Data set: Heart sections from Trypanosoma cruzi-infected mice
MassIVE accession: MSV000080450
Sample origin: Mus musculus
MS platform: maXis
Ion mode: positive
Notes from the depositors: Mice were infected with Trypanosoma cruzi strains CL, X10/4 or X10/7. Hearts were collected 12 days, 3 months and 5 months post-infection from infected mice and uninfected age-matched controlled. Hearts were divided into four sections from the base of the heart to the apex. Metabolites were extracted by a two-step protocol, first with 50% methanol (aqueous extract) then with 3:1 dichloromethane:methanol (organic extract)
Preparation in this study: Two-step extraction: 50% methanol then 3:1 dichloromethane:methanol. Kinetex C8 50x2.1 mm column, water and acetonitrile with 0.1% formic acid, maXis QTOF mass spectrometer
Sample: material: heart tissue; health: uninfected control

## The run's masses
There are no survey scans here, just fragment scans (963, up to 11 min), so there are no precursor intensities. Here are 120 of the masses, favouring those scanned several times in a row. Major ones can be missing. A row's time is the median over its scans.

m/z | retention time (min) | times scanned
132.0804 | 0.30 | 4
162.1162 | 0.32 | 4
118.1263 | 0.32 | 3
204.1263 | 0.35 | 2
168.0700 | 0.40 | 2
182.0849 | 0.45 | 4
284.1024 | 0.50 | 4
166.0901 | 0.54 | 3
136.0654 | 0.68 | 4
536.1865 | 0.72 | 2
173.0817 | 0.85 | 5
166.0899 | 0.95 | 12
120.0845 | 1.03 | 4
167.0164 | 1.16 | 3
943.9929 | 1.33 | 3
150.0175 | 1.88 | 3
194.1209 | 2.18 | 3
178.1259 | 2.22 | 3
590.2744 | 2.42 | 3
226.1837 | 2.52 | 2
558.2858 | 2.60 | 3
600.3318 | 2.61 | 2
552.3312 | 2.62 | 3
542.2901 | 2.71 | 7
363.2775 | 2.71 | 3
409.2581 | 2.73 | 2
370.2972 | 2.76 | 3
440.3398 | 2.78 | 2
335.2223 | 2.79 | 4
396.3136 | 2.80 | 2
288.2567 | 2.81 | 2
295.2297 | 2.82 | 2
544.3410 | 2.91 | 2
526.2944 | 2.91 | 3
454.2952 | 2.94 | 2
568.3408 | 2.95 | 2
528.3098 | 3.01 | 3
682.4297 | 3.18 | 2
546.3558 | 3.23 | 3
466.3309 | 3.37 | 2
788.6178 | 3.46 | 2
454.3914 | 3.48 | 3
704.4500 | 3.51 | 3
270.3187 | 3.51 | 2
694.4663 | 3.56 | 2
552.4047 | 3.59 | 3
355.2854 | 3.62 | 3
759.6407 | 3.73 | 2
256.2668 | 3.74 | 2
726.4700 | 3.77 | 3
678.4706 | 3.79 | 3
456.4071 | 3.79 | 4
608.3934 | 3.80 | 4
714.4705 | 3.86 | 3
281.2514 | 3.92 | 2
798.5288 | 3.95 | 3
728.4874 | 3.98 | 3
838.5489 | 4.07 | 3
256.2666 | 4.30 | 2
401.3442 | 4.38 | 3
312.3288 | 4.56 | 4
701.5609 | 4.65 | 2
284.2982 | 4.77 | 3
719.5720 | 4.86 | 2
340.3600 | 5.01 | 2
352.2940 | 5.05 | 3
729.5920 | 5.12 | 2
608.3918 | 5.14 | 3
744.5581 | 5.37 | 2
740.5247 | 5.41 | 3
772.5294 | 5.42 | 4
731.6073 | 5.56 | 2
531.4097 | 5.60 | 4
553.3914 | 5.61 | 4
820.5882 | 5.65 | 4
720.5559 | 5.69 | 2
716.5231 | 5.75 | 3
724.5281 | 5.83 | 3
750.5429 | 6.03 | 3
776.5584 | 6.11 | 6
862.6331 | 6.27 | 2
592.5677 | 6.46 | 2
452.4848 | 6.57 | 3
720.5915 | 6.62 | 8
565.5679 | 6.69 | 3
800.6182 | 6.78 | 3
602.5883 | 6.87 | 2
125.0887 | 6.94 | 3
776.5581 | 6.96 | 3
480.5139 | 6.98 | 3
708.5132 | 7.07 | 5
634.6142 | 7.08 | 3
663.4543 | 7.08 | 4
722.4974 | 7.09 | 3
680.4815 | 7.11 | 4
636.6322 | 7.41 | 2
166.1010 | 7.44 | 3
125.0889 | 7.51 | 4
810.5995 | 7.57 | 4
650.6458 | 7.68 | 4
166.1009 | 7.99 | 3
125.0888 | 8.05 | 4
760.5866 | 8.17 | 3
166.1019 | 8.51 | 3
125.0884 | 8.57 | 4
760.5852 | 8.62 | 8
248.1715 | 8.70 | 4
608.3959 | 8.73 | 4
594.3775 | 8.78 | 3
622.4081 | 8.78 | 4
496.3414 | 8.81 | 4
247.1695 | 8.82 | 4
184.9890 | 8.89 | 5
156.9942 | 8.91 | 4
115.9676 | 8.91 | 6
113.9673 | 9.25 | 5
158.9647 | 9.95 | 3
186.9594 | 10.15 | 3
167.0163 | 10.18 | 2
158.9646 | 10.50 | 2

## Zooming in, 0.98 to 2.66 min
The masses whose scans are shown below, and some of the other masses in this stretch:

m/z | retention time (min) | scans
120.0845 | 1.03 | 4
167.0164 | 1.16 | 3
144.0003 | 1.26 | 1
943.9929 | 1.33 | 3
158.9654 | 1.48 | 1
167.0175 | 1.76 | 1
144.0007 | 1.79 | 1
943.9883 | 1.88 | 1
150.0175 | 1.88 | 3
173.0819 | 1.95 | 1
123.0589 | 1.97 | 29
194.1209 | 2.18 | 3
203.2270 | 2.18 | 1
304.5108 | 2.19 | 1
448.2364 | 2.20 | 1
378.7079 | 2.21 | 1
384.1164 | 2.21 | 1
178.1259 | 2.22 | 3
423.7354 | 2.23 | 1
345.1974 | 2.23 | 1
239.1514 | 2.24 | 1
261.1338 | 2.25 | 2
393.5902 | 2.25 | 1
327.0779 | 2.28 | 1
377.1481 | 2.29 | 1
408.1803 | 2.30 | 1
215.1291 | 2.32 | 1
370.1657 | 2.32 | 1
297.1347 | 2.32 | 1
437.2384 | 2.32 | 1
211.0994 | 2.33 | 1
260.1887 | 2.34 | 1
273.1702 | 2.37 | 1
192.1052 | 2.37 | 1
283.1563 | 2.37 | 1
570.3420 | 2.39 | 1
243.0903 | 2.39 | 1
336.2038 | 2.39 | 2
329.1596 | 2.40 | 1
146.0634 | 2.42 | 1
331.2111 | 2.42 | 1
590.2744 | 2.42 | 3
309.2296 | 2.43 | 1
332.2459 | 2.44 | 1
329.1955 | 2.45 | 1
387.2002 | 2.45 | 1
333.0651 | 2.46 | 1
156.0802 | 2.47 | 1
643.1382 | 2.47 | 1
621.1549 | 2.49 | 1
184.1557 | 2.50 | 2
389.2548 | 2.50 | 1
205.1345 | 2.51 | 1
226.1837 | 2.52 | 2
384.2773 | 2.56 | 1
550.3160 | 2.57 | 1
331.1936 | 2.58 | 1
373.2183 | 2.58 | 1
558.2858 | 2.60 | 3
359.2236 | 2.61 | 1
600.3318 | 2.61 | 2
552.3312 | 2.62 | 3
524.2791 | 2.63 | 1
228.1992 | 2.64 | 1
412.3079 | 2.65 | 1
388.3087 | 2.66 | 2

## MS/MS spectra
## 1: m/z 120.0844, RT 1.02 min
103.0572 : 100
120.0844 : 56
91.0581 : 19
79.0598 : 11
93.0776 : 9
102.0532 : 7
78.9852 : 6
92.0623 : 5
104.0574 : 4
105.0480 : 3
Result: Ion formula C5H14NS+; adduct and structure open. (p = 1.00).
Peak formulas, by exact mass:
- 120.0844 C5H14NS+ precursor
- 103.0572 C5H11S+ (NH3 lost)
- 91.0581 C4H11S+ (CH3N lost)

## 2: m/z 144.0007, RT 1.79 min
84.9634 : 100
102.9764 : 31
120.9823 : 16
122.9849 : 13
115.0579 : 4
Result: Reads as inorganic or metal-containing ion. (p = 0.80)

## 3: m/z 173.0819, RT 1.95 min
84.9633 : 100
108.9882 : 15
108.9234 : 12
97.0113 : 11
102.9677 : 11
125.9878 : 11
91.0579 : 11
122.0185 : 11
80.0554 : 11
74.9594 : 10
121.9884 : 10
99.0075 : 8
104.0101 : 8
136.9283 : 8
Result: Tentative composition C8H13O4+. This scan alone may not settle the call. Some main peaks are unassigned, so the spectrum may be mixed.

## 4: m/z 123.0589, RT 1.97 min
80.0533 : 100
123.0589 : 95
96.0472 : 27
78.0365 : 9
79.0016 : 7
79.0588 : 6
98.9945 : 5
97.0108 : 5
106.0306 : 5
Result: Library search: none. Formula: undetermined. Neutral losses: HCN to 96.0472, HNCO to 80.0533.

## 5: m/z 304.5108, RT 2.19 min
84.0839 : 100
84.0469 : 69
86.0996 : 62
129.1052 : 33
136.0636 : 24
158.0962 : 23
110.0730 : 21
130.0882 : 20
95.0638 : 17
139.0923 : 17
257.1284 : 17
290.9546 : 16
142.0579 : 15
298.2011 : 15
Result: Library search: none. Formula: undetermined.

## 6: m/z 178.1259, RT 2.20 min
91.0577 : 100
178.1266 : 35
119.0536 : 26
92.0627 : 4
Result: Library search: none. Candidate ion formulas, none certain: C8H20NOS+ 0.51. If right, neutral C8H19NOS, [M+H]+. Under C8H20NOS+: peaks explained: 119.0536 C5H11OS+, 91.0577 C4H11S+.

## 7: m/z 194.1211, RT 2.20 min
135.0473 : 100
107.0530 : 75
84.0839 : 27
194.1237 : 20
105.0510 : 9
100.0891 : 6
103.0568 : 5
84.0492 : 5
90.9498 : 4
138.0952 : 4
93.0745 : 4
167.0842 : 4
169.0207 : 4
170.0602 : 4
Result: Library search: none. Candidate ion formulas, none certain: C8H20NO2S+ 0.43. Neutral losses: C3H9N to 135.0473.

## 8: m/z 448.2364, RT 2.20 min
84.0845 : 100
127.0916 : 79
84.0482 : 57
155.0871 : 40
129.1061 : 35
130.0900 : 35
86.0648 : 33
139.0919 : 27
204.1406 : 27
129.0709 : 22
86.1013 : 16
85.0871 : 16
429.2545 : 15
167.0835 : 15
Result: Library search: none. Formula: undetermined.

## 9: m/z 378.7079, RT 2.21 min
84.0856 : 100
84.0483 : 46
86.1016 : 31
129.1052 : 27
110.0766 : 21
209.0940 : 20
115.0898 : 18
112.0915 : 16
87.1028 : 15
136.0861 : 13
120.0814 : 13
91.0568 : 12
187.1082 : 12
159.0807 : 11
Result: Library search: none. Formula: undetermined.

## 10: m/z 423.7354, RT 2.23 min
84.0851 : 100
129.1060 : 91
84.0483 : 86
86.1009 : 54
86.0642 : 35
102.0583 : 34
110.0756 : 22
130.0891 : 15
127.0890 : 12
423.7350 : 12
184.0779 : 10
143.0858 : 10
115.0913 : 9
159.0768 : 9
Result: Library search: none. Formula: undetermined.

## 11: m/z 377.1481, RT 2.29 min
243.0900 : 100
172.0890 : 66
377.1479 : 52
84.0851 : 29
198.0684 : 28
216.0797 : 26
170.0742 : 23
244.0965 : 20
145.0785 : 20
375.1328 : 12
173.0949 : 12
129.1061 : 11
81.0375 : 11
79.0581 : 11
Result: Tentatively Riboflavin, Cc1cc2nc3c(=O)[nH]c(=O)nc-3n(CC(O)C(O)C(O)CO)c2cc1C (C17H20N4O6, [M+H]+). (p = 0.56). Class: Pteridines and derivatives.
Ranked candidates for C17H20N4O6 [M+H]+:
- 0.56 Riboflavin, Cc1cc2nc3c(=O)[nH]c(=O)nc-3n(CC(O)C(O)C(O)CO)c2cc1C
- 0.21 Cc1ccc2c(nc3c(=O)[nH]c(=O)nc-3n2CC(O)C(O)C(O)CO)c1C
- 0.05 Cc1cc2nc3[nH]c(=O)n(CC(O)C(O)C(O)CO)c(=O)c3nc2cc1C
- 0.04 Cc1ccc2nc3c(=O)[nH]c(=O)nc-3n(CC(O)C(O)C(O)CO)c2c1C
- 0.14 something else
Peak formulas, by exact mass:
- 377.1479 C17H21N4O6+ precursor
- 244.0965 C14H14NO3+ (C3H7N3O3 lost)
- 243.0900 C14H13NO3+•
- 216.0797 C16H10N+
- 198.0684 C13H10O2+•
- 172.0890 C12H12O+•

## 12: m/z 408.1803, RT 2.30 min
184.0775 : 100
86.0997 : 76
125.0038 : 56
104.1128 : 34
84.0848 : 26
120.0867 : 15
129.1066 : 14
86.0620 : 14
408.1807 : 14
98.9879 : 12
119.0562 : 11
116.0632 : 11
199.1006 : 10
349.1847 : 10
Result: Tentative composition C22H27NNaO5+. This scan alone may not settle the call. Some main peaks are unassigned, so the spectrum may be mixed.

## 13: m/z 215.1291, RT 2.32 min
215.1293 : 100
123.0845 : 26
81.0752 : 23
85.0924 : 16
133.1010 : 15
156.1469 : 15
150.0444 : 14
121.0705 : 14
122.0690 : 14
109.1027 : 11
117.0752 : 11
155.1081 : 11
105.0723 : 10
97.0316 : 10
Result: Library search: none. Formula: undetermined. Neutral losses: C2H4O2 to 155.1081.

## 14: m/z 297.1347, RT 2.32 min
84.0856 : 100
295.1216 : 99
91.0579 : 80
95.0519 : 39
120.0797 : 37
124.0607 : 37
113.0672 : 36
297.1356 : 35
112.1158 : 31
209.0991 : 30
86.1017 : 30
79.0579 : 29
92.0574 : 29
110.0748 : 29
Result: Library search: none. Formula: undetermined.

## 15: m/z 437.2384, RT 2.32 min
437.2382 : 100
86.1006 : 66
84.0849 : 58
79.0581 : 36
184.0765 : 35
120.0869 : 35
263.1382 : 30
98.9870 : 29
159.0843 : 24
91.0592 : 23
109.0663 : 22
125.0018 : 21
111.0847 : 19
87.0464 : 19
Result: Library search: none. Formula: undetermined.

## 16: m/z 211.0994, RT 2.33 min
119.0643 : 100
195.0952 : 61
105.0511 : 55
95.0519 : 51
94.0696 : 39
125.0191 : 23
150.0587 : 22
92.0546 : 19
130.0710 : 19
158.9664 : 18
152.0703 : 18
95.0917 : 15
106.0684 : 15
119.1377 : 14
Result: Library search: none. Formula: undetermined.

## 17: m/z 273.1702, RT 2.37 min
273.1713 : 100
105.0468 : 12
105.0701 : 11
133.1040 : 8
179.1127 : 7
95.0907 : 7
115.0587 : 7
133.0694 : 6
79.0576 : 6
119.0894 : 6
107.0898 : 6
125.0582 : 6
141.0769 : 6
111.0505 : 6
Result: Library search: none. Formula: undetermined.

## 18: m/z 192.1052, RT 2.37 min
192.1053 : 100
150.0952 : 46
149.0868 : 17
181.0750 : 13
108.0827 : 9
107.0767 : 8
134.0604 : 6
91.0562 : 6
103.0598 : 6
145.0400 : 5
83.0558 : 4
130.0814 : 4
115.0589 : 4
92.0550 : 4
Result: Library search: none. Formula: undetermined. Neutral losses: C2H2O to 150.0952.

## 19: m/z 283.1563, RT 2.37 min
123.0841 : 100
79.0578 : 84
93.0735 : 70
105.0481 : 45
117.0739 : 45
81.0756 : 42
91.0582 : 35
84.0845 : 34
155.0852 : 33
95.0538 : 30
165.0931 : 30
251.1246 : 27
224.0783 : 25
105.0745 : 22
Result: Tentative composition C15H23O5+. This scan alone may not settle the call. Some main peaks are unassigned, so the spectrum may be mixed.

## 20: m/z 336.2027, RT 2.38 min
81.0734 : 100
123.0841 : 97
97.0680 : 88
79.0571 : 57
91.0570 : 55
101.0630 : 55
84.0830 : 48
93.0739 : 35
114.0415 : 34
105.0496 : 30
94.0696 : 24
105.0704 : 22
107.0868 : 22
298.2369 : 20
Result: Tentative composition C15H30NO7+. This spectrum alone may not be enough to confirm it. Some main peaks are unassigned, so the spectrum may be mixed.

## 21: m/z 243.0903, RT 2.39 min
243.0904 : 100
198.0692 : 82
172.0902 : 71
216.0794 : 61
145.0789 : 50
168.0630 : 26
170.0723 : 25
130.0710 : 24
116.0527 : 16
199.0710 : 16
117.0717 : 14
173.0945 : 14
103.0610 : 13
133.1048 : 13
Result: Tentative composition C17H11N2+. May be an in-source fragment. Some main peaks are unassigned, so the spectrum may be mixed.

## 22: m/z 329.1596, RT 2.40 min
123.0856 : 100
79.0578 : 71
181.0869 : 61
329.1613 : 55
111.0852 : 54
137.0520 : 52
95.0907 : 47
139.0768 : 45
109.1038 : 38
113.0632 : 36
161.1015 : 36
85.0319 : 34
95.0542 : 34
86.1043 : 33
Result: Tentative composition C16H25O7+. This scan alone may not settle the call. Some main peaks are unassigned, so the spectrum may be mixed.

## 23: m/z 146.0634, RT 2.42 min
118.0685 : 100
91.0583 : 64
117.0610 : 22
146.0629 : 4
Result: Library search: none. Candidate ion formulas, none certain: C6H12NOS+ 0.90. Under C6H12NOS+: peaks explained: 118.0685 C5H12NS+, 91.0583 C4H11S+. Neutral losses: CO to 118.0685.

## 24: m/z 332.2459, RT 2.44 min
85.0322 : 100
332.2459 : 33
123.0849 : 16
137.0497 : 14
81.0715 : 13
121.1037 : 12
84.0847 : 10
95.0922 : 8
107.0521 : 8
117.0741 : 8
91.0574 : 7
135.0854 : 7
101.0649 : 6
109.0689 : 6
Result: Tentative composition C17H34NO5+. This scan alone may not settle the call. Some main peaks are unassigned, so the spectrum may be mixed.

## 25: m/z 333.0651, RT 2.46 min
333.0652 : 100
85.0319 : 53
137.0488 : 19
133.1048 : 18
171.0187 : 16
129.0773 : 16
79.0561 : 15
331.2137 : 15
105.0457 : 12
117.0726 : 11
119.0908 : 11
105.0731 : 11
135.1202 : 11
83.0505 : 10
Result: Tentative composition C12H14N4NaO4S+. Another ion of the same compound would help confirm this.

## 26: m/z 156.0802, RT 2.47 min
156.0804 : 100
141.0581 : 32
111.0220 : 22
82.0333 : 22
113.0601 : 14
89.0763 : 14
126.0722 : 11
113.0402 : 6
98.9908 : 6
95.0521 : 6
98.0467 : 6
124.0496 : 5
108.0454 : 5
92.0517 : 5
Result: Tentative composition C11H10N+. May be an in-source fragment.

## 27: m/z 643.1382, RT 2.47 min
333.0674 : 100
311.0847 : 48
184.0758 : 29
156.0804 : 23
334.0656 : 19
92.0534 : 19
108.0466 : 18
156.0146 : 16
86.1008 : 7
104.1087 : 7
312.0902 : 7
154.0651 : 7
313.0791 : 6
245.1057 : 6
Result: Ion formula C24H28N8NaO8S2+; adduct and structure open. (p = 1.00). Class: Benzene and substituted derivatives.
Peak formulas, by exact mass:
- 156.0804 C11H10N+
- 92.0534 C3H10NS+

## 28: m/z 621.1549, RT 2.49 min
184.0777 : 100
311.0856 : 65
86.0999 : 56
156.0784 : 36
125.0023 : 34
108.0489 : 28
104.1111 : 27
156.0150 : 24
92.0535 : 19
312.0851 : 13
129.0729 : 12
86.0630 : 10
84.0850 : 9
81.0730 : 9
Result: Ion formula C24H29N8O8S2+; adduct and structure open. (p = 0.99). Class: Benzene and substituted derivatives.
Peak formulas, by exact mass:
- 129.0729 C7H13S+
- 108.0489 C3H10NOS+
- 92.0535 C3H10NS+

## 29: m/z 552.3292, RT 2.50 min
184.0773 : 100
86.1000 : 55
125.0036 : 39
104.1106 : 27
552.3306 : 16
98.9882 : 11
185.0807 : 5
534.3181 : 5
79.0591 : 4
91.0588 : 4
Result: Tentative composition C26H51NO9P+. This scan alone may not settle the call.

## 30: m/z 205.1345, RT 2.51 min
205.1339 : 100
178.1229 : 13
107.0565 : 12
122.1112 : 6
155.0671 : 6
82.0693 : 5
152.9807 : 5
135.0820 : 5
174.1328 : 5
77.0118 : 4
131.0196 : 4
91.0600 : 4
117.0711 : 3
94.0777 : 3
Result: Tentative composition C12H17N2O+. This scan alone may not settle the call.

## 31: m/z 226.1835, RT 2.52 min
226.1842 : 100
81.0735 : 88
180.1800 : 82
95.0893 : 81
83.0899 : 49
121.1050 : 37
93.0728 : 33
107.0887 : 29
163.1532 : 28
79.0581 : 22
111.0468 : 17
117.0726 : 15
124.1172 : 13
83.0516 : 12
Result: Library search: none. Formula: undetermined.

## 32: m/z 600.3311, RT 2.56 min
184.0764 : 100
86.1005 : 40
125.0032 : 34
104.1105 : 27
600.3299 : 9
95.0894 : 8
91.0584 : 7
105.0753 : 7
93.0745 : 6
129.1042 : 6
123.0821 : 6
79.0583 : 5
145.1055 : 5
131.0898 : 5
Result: Ion formula C30H51NO9P+; adduct and structure open. (p = 0.92) Class: Glycerophospholipids. This scan alone may not settle the call.

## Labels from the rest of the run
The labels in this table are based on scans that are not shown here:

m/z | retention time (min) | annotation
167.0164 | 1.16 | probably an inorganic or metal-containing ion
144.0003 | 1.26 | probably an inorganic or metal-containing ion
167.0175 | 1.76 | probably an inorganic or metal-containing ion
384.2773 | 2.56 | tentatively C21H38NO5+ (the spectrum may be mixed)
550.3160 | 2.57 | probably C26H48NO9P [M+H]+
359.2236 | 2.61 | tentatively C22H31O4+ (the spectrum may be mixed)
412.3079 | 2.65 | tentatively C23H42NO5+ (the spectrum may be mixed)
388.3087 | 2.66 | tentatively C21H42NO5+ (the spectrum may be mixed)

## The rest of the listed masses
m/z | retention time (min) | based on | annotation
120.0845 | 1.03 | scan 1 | C5H14NS+
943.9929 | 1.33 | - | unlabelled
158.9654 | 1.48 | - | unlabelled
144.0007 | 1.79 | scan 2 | probably an inorganic or metal-containing ion
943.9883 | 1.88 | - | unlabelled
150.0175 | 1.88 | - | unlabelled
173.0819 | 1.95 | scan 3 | tentatively C8H13O4+ (the spectrum may be mixed)
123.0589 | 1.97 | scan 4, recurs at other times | unlabelled (perhaps background, or a peak's tail)
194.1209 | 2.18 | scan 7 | unlabelled
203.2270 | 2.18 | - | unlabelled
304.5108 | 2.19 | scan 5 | unlabelled
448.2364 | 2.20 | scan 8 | unlabelled
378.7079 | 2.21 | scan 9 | unlabelled
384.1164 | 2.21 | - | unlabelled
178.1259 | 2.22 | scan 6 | unlabelled
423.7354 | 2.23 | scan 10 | unlabelled
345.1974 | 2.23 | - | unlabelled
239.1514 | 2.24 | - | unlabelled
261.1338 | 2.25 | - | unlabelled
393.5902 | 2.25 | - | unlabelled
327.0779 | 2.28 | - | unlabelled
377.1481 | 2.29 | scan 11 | tentatively Riboflavin, C17H20N4O6 [M+H]+
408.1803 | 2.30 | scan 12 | tentatively C22H27NNaO5+ (the spectrum may be mixed)
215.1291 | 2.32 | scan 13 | unlabelled
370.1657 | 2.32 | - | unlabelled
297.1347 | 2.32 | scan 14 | unlabelled
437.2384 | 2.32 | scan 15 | unlabelled
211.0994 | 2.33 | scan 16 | unlabelled
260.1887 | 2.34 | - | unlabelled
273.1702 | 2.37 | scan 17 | unlabelled
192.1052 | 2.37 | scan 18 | unlabelled
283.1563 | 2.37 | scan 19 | tentatively C15H23O5+ (the spectrum may be mixed)
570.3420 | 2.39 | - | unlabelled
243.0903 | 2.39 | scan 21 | tentatively C17H11N2+ (the spectrum may be mixed)
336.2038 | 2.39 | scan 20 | tentatively C15H30NO7+ (the spectrum may be mixed)
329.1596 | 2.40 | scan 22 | tentatively C16H25O7+ (the spectrum may be mixed)
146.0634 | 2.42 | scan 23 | unlabelled
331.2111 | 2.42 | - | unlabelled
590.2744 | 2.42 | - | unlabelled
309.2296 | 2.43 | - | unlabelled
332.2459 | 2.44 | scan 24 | tentatively C17H34NO5+ (the spectrum may be mixed)
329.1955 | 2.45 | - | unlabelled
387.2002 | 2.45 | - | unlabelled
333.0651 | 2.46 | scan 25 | tentatively C12H14N4NaO4S+
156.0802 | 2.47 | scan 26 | tentatively C11H10N+
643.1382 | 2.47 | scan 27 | C24H28N8NaO8S2+
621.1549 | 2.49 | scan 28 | C24H29N8O8S2+
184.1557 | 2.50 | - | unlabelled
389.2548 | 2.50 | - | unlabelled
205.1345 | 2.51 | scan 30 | tentatively C12H17N2O+
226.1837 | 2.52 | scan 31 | unlabelled
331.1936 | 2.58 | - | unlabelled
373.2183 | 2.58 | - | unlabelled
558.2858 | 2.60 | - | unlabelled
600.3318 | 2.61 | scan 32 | probably C30H51NO9P+
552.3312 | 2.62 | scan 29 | tentatively C26H51NO9P+
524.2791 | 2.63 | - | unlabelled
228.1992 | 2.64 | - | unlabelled